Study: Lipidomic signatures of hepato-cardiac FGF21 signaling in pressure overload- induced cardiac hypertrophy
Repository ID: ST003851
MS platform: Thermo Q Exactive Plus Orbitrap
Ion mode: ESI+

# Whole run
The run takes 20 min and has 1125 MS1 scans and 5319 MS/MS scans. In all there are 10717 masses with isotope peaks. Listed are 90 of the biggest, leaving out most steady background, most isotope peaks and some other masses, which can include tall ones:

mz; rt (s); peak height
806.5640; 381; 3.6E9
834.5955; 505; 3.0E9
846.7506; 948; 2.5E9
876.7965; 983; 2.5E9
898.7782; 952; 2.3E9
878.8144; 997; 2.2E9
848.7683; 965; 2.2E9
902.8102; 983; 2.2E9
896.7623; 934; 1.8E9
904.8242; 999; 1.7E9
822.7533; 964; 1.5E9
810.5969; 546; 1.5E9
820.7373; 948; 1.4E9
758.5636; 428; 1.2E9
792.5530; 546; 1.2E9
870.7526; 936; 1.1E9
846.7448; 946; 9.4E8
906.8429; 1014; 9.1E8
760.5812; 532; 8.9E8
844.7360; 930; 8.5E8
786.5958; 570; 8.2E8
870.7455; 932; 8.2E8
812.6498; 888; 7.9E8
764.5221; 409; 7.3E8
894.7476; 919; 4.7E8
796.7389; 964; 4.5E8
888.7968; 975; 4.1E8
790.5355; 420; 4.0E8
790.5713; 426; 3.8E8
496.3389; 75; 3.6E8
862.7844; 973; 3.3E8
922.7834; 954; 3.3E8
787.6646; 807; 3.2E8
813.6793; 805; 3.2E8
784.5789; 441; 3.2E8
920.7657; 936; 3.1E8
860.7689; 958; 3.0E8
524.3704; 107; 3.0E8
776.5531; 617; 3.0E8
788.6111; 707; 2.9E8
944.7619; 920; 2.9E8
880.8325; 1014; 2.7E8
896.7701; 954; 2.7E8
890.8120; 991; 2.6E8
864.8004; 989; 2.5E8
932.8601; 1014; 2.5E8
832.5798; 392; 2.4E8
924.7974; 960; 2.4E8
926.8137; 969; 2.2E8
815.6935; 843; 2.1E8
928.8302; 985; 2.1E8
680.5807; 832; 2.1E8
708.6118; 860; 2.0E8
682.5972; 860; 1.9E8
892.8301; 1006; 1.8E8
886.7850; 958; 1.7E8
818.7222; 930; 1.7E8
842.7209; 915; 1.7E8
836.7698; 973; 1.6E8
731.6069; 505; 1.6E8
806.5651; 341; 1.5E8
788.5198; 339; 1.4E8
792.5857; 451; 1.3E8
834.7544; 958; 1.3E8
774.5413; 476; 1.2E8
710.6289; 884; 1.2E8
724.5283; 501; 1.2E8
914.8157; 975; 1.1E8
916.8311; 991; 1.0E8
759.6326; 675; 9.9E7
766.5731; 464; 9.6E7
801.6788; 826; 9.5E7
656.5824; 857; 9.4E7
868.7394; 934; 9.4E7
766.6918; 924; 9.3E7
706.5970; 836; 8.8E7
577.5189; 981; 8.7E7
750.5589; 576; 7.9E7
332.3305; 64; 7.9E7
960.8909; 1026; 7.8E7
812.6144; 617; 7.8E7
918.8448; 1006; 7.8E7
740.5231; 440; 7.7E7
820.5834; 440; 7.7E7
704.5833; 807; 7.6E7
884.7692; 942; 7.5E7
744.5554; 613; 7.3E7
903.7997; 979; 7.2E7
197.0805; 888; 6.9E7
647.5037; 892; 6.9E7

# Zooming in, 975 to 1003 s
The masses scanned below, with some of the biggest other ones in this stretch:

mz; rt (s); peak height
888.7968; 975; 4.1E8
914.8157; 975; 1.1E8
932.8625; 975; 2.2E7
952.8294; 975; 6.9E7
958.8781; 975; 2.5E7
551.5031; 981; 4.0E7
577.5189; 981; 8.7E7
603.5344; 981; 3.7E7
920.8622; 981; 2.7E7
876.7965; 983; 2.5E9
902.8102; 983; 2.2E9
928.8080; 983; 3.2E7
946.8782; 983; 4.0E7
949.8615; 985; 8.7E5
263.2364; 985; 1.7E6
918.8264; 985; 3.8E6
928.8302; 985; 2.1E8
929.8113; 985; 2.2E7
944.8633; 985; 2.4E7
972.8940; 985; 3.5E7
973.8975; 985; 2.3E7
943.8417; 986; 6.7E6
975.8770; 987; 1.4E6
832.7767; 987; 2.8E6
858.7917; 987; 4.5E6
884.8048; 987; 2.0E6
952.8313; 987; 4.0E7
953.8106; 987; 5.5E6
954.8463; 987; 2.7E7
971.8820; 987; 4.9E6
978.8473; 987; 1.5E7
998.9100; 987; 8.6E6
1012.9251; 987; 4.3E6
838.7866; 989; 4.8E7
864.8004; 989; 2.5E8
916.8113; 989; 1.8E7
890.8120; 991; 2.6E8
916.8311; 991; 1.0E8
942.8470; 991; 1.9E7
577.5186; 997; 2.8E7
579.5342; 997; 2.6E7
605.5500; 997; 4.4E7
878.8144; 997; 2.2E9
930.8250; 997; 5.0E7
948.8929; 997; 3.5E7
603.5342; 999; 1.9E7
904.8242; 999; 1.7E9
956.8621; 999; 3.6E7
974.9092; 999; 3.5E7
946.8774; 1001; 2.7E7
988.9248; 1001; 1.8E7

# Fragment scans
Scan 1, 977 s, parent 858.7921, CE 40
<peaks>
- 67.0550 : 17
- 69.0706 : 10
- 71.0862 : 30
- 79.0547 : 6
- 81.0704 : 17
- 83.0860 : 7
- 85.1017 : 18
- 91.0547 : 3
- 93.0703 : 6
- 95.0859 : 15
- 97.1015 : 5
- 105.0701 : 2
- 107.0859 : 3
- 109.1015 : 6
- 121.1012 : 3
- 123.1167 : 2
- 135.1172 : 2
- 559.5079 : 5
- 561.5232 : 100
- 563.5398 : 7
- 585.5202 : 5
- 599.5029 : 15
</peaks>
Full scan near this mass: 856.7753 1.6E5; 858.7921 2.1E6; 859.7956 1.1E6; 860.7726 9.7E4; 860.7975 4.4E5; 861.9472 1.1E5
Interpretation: Ion formula probably C55H104NO5+.
Peaks: 563.5398 C37H71O3+; 561.5232 C37H69O3+; 559.5079 C37H67O3+; 109.1015 C8H13+; 97.1015 C7H13+; 95.0859 C7H11+; 93.0703 C7H9+; 85.1017 C6H13+; 83.0860 C6H11+; 81.0704 C6H9+; 79.0547 C6H7+; 71.0862 C5H11+; 69.0706 C5H9+; 67.0550 C5H7+

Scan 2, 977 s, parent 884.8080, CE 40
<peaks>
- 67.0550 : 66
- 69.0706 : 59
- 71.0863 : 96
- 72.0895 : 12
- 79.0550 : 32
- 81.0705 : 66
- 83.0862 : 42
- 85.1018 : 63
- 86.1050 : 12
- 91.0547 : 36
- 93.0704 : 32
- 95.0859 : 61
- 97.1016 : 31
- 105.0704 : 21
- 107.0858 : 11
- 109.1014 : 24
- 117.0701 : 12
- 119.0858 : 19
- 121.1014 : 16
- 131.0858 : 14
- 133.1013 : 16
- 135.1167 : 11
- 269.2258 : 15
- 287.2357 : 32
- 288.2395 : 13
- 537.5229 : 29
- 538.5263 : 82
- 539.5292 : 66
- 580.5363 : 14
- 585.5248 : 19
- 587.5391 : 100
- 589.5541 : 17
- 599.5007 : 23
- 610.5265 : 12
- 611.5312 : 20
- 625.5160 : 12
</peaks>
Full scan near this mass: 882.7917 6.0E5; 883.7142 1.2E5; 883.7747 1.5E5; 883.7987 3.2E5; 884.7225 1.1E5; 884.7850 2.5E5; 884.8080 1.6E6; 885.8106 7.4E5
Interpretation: Fragments with one fitting formula: 135.1167 C10H15+, 133.1013 C10H13+, 131.0858 C10H11+, 121.1014 C9H13+, 119.0858 C9H11+, 117.0701 C9H9+, 109.1014 C8H13+, 107.0858 C8H11+, 105.0704 C8H9+, 97.1016 C7H13+, 95.0859 C7H11+, 93.0704 C7H9+, 91.0547 C7H7+, 85.1018 C6H13+, 83.0862 C6H11+, 81.0705 C6H9+, 79.0550 C6H7+, 71.0863 C5H11+, 69.0706 C5H9+, 67.0550 C5H7+. Possible markers: 91.0547 (benzyl or tropylium). No formula scored well. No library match.

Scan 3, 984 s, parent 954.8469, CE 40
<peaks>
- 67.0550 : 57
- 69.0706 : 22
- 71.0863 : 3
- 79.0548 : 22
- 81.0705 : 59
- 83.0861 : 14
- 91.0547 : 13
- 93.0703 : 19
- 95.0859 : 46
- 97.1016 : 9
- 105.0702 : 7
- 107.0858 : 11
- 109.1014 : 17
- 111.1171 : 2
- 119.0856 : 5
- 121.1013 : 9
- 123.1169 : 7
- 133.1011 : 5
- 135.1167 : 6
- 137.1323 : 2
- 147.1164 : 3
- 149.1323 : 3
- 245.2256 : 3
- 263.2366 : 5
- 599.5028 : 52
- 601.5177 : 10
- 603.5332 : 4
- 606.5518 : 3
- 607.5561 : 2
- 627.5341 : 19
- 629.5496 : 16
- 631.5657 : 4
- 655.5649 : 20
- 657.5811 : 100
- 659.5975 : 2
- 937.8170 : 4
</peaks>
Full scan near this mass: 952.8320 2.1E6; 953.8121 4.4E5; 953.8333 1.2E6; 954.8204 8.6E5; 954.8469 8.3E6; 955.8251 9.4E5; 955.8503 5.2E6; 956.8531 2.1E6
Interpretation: Ion formula C59H113NNaO6+; adduct and structure open. This ion alone may not settle the call. Estimated probability 0.94.
Peaks: 937.8170 C59H110NaO6+ loss of NH3; 655.5649 C41H76NaO4+; 627.5341 C39H72NaO4+; 599.5028 C37H68NaO4+; 135.1167 C10H15+; 133.1011 C10H13+; 123.1169 C9H15+; 121.1013 C9H13+; 119.0856 C9H11+; 109.1014 C8H13+; 107.0858 C8H11+; 105.0702 C8H9+; 97.1016 C7H13+; 95.0859 C7H11+; 93.0703 C7H9+; 91.0547 C7H7+; 83.0861 C6H11+; 81.0705 C6H9+; 79.0548 C6H7+; 69.0706 C5H9+; 67.0550 C5H7+

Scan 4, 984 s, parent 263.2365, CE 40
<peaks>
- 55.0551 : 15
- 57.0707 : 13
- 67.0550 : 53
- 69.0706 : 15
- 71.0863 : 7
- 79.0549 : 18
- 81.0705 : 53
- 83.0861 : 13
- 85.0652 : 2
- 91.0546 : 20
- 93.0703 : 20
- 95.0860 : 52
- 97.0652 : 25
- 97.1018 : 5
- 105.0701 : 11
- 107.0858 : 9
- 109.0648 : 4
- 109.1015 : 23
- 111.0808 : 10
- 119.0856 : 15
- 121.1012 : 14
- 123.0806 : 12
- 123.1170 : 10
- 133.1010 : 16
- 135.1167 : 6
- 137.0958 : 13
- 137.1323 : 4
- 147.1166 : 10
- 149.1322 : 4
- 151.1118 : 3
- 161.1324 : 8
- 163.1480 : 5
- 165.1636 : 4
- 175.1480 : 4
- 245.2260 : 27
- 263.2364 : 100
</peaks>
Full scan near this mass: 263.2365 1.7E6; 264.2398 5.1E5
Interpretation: Ion formula C18H31O+; adduct and structure open. Estimated probability 1.00. Class: Fatty Acyls.
Peaks: 263.2364 C18H31O+ (precursor); 245.2260 C18H29+ loss of H2O; 175.1480 C13H19+ loss of C5H12O; 165.1636 C12H21+ loss of C6H10O; 163.1480 C12H19+; 161.1324 C12H17+; 151.1118 C10H15O+; 149.1322 C11H17+; 147.1166 C11H15+; 137.1323 C10H17+; 137.0958 C9H13O+; 135.1167 C10H15+; 133.1010 C10H13+; 123.1170 C9H15+; 123.0806 C8H11O+; 121.1012 C9H13+; 119.0856 C9H11+; 111.0808 C7H11O+; 109.1015 C8H13+; 109.0648 C7H9O+; 107.0858 C8H11+; 105.0701 C8H9+; 97.1018 C7H13+; 97.0652 C6H9O+; 95.0860 C7H11+; 93.0703 C7H9+; 91.0546 C7H7+; 85.0652 C5H9O+; 83.0861 C6H11+; 81.0705 C6H9+; 79.0549 C6H7+; 71.0863 C5H11+; 69.0706 C5H9+; 67.0550 C5H7+; 57.0707 C4H9+; 55.0551 C4H7+

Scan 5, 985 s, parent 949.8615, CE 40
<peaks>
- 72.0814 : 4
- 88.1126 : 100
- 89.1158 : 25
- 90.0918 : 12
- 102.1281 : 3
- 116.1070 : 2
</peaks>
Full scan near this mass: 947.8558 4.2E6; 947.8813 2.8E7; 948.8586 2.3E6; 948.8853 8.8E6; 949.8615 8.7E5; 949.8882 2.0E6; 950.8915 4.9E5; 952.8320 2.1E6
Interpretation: Fragments with one fitting formula: 90.0918 C4H12NO+, 88.1126 C5H14N+. No formula scored well. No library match. The spectrum may be mixed.

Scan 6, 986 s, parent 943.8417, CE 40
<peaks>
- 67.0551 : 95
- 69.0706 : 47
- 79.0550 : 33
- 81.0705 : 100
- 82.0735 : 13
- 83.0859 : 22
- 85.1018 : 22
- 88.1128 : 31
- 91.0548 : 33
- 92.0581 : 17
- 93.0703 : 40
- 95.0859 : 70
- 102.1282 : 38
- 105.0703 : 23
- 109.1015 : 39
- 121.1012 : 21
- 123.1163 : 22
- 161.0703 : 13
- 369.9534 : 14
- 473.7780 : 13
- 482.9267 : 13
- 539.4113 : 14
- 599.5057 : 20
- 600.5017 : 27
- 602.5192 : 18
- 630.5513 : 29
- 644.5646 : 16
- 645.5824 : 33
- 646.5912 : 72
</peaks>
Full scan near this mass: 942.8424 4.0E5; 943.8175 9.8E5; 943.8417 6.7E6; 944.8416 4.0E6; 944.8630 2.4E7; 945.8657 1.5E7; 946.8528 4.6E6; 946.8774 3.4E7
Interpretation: Ion formula C59H111N2O6+; adduct and structure open. This ion alone may not settle the call. Estimated probability 0.97.
Peaks: 644.5646 C41H74NO4+; 630.5513 C40H72NO4+; 602.5192 C38H68NO4+; 600.5017 C38H66NO4+; 599.5057 C39H67O4+; 123.1163 C9H15+; 121.1012 C9H13+; 109.1015 C8H13+; 105.0703 C8H9+; 102.1282 C6H16N+; 95.0859 C7H11+; 93.0703 C7H9+; 91.0548 C7H7+; 88.1128 C5H14N+; 85.1018 C6H13+; 83.0859 C6H11+; 81.0705 C6H9+; 79.0550 C6H7+; 69.0706 C5H9+; 67.0551 C5H7+

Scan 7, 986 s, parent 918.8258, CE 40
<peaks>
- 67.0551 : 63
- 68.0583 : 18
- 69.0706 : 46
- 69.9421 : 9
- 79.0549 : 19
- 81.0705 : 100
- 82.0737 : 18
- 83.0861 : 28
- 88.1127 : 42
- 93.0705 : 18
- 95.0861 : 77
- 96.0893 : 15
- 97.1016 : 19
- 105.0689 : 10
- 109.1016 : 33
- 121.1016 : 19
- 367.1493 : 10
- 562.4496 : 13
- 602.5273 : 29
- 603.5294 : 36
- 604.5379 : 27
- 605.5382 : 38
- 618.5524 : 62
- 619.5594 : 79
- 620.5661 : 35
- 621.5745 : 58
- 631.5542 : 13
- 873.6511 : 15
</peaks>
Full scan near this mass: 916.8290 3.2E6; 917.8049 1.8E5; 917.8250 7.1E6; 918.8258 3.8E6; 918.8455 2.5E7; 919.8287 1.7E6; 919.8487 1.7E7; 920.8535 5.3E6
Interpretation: Fragments with one fitting formula: 121.1016 C9H13+, 109.1016 C8H13+, 97.1016 C7H13+, 95.0861 C7H11+, 93.0705 C7H9+, 88.1127 C5H14N+, 83.0861 C6H11+, 81.0705 C6H9+, 79.0549 C6H7+, 69.0706 C5H9+, 67.0551 C5H7+. No formula scored well. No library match. The spectrum may be mixed.

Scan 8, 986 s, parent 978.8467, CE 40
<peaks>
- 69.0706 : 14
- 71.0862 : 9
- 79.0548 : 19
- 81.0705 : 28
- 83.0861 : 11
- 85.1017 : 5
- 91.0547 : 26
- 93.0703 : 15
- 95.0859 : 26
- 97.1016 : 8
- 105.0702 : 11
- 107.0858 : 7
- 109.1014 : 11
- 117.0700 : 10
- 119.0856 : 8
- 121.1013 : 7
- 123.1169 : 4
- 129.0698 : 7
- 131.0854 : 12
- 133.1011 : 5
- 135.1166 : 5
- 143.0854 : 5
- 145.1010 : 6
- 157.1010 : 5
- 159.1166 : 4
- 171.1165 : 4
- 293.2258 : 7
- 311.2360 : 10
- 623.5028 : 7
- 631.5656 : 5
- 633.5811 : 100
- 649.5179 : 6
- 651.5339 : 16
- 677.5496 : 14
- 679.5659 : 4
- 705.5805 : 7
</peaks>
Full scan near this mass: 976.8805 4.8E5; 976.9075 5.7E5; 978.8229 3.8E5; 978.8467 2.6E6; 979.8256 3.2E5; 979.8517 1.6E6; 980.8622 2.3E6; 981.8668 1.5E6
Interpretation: [M+NH4]+ of TG 60:7, C63H108O6 (rule-based lipid annotation).
Peaks: 705.5805 C47H77O4+; 679.5659 C45H75O4+; 677.5496 C45H73O4+; 651.5339 C43H71O4+; 649.5179 C43H69O4+; 633.5811 C41H77O4+; 631.5656 C41H75O4+; 623.5028 C41H67O4+; 311.2360 C22H31O+; 293.2258 C22H29+; 171.1165 C13H15+; 157.1010 C12H13+; 145.1010 C11H13+; 143.0854 C11H11+; 135.1166 C10H15+; 133.1011 C10H13+; 131.0854 C10H11+; 129.0698 C10H9+; 123.1169 C9H15+; 121.1013 C9H13+; 119.0856 C9H11+; 117.0700 C9H9+; 109.1014 C8H13+; 107.0858 C8H11+; 105.0702 C8H9+; 97.1016 C7H13+; 95.0859 C7H11+; 93.0703 C7H9+; 91.0547 C7H7+; 85.1017 C6H13+; 83.0861 C6H11+; 81.0705 C6H9+; 79.0548 C6H7+; 71.0862 C5H11+; 69.0706 C5H9+

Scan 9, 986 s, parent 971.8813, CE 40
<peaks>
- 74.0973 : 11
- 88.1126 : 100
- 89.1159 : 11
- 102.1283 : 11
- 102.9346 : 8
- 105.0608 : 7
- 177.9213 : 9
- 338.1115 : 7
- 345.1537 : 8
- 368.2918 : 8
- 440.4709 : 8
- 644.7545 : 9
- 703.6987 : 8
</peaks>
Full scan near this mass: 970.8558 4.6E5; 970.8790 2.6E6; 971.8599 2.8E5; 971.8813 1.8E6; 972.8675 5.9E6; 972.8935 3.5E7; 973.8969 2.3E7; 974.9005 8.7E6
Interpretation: Ion formula C62H116NO6+; adduct and structure open. The selected precursor is its M+1 isotope peak. Estimated probability 0.90.

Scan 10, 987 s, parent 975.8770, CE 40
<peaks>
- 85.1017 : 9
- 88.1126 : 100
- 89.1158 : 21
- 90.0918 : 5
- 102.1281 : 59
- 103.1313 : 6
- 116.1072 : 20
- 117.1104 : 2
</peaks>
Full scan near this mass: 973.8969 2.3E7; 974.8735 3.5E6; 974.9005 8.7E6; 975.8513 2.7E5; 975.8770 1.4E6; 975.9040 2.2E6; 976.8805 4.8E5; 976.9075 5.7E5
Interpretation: Fragments with one fitting formula: 102.1281 C6H16N+, 88.1126 C5H14N+, 85.1017 C6H13+. No formula scored well. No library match. The spectrum may be mixed.

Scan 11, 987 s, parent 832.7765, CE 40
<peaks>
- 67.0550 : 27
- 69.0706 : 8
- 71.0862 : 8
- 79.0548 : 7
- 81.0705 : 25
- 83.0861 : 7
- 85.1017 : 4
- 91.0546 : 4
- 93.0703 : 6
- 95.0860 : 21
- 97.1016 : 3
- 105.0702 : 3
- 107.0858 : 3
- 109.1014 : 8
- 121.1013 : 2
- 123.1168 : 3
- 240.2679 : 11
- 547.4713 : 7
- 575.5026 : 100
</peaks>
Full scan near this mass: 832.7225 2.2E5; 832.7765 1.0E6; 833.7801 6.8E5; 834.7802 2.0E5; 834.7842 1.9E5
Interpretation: Ion formula probably C53H102NO5+.
Peaks: 575.5026 C37H67O4+; 547.4713 C35H63O4+; 240.2679 C16H34N+; 109.1014 C8H13+; 95.0860 C7H11+; 93.0703 C7H9+; 85.1017 C6H13+; 83.0861 C6H11+; 81.0705 C6H9+; 79.0548 C6H7+; 71.0862 C5H11+; 69.0706 C5H9+; 67.0550 C5H7+

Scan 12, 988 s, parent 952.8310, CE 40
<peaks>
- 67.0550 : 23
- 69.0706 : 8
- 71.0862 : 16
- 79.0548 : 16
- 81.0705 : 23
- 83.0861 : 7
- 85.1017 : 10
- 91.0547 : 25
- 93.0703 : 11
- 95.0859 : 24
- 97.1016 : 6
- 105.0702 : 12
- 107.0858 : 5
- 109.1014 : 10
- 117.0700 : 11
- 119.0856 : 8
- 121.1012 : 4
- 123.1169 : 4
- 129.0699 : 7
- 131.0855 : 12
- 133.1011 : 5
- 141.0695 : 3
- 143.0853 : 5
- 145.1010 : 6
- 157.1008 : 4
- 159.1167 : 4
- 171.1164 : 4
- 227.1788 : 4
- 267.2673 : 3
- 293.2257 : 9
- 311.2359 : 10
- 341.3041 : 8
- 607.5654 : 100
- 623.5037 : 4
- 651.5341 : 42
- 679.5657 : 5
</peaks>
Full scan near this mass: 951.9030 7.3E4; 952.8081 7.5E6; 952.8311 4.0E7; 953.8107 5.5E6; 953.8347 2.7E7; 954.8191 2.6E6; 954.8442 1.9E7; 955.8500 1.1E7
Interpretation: [M+NH4]+ of TG 58:6, C61H106O6 (rule-based lipid annotation).
Peaks: 679.5657 C45H75O4+; 651.5341 C43H71O4+; 623.5037 C41H67O4+; 607.5654 C39H75O4+; 341.3041 C21H41O3+; 293.2257 C22H29+; 227.1788 C17H23+; 159.1167 C12H15+; 157.1008 C12H13+; 145.1010 C11H13+; 143.0853 C11H11+; 133.1011 C10H13+; 131.0855 C10H11+; 129.0699 C10H9+; 123.1169 C9H15+; 119.0856 C9H11+; 117.0700 C9H9+; 109.1014 C8H13+; 107.0858 C8H11+; 105.0702 C8H9+; 97.1016 C7H13+; 95.0859 C7H11+; 93.0703 C7H9+; 91.0547 C7H7+; 85.1017 C6H13+; 83.0861 C6H11+; 81.0705 C6H9+; 79.0548 C6H7+; 71.0862 C5H11+; 69.0706 C5H9+; 67.0550 C5H7+

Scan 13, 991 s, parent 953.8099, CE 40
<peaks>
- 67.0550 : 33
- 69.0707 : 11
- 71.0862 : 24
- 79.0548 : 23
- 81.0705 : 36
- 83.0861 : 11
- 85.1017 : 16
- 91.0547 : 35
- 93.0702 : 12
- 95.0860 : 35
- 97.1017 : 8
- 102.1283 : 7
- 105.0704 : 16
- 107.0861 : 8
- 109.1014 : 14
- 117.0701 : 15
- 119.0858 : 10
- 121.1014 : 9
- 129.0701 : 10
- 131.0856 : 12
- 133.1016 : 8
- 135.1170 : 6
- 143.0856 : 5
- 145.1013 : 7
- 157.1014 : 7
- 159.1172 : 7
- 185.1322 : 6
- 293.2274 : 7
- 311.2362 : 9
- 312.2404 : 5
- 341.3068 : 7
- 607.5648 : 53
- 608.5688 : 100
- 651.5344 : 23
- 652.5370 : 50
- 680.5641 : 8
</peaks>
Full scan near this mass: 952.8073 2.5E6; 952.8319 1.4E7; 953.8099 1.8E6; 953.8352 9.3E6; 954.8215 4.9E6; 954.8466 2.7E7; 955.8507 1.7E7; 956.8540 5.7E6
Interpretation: Fragments with one fitting formula: 159.1172 C12H15+, 157.1014 C12H13+, 145.1013 C11H13+, 135.1170 C10H15+, 133.1016 C10H13+, 131.0856 C10H11+, 129.0701 C10H9+, 121.1014 C9H13+, 119.0858 C9H11+, 117.0701 C9H9+, 109.1014 C8H13+, 107.0861 C8H11+, 105.0704 C8H9+, 102.1283 C6H16N+, 97.1017 C7H13+, 95.0860 C7H11+, 93.0702 C7H9+, 91.0547 C7H7+, 85.1017 C6H13+, 83.0861 C6H11+, 81.0705 C6H9+, 79.0548 C6H7+, 71.0862 C5H11+, 69.0707 C5H9+, 67.0550 C5H7+. Possible markers: 91.0547 (benzyl or tropylium). No formula scored well. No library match. The spectrum may be mixed.

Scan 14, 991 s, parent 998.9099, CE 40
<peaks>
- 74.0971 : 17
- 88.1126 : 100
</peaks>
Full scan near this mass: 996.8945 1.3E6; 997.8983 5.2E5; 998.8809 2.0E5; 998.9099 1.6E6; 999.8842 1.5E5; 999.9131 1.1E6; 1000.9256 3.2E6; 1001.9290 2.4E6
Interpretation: Ion formula C64H120NO6+; adduct and structure open. Estimated probability 0.92.

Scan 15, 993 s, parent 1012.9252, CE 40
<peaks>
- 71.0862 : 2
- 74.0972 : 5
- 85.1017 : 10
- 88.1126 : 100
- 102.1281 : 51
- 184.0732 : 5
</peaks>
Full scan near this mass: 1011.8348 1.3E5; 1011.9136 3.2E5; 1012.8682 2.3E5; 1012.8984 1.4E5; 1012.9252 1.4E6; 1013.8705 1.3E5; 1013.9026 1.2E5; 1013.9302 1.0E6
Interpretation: Ion formula C65H122NO6+; adduct and structure open. Estimated probability 0.94. Class: Glycerolipids.
Peaks: 85.1017 C6H13+

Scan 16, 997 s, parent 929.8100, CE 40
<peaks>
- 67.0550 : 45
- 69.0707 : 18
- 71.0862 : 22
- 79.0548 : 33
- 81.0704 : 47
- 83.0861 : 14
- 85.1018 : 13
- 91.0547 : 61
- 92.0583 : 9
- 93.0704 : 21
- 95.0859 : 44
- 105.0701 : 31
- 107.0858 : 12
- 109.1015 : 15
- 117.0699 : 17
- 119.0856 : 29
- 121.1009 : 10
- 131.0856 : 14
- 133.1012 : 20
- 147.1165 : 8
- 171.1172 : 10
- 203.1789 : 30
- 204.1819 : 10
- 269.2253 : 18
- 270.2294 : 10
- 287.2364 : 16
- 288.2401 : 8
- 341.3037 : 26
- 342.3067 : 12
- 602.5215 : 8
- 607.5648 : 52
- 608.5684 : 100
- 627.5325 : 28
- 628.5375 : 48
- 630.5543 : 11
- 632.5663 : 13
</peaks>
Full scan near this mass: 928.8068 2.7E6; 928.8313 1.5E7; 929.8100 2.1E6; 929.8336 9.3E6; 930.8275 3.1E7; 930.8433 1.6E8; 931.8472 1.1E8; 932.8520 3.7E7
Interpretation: Fragments with one fitting formula: 171.1172 C13H15+, 147.1165 C11H15+, 133.1012 C10H13+, 131.0856 C10H11+, 121.1009 C9H13+, 119.0856 C9H11+, 117.0699 C9H9+, 109.1015 C8H13+, 107.0858 C8H11+, 105.0701 C8H9+, 95.0859 C7H11+, 93.0704 C7H9+, 91.0547 C7H7+, 85.1018 C6H13+, 83.0861 C6H11+, 81.0704 C6H9+, 79.0548 C6H7+, 71.0862 C5H11+, 69.0707 C5H9+, 67.0550 C5H7+. Possible markers: 91.0547 (benzyl or tropylium). No formula scored well. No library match. The spectrum may be mixed.

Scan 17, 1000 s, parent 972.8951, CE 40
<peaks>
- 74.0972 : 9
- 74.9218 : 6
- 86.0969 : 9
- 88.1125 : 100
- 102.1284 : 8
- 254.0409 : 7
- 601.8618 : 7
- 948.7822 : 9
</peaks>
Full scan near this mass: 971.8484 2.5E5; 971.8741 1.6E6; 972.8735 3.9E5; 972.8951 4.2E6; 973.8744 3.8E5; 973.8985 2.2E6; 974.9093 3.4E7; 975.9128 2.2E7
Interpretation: Ion formula probably C62H118NO6+. Estimated probability 0.79. Class: Glycerolipids.

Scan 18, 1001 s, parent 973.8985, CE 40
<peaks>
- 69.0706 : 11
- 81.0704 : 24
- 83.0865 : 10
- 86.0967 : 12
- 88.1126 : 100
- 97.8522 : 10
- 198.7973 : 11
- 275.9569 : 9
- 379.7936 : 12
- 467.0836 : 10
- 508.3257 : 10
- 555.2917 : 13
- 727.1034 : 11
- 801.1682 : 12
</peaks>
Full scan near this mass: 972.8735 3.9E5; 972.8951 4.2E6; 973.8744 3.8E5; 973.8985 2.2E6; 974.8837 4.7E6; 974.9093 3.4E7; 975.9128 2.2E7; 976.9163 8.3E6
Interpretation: Ion formula probably C62H118NO6+. The selected precursor is its M+1 isotope peak. Estimated probability 0.77.

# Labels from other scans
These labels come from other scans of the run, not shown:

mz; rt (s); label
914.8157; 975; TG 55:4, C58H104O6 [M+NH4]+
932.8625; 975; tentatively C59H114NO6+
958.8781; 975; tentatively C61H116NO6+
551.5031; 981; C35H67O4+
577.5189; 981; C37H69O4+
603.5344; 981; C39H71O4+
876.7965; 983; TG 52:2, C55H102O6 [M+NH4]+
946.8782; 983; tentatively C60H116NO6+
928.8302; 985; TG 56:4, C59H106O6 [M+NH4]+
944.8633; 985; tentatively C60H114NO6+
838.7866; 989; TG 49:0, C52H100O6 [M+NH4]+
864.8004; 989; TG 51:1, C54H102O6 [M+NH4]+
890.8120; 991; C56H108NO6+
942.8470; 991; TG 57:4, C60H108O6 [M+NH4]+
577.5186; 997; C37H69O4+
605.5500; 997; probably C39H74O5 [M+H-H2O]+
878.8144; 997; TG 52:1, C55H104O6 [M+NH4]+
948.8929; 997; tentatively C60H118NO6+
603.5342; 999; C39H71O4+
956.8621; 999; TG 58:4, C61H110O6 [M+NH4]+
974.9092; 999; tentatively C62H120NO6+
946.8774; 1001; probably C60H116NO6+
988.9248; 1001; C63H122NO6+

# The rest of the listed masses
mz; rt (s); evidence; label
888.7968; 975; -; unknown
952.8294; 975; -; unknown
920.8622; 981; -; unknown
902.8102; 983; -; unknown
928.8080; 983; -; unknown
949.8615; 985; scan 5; unknown
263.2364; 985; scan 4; C18H31O+
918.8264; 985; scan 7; unknown
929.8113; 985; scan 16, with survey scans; probably an isotope peak of 928.8080
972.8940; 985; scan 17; tentatively C62H118NO6+
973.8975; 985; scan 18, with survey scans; probably an isotope peak of 972.8940
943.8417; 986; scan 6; probably C59H111N2O6+
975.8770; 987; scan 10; unknown
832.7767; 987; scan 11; tentatively C53H102NO5+
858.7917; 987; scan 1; tentatively C55H104NO5+
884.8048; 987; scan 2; unknown
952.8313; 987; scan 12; TG 58:6, C61H106O6 [M+NH4]+
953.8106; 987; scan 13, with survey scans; probably an isotope peak of 952.8077
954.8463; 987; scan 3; probably C59H113NNaO6+
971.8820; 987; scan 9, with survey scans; probably an isotope peak of 970.8790
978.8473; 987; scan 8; TG 60:7, C63H108O6 [M+NH4]+
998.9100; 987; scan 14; C64H120NO6+
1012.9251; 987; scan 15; C65H122NO6+
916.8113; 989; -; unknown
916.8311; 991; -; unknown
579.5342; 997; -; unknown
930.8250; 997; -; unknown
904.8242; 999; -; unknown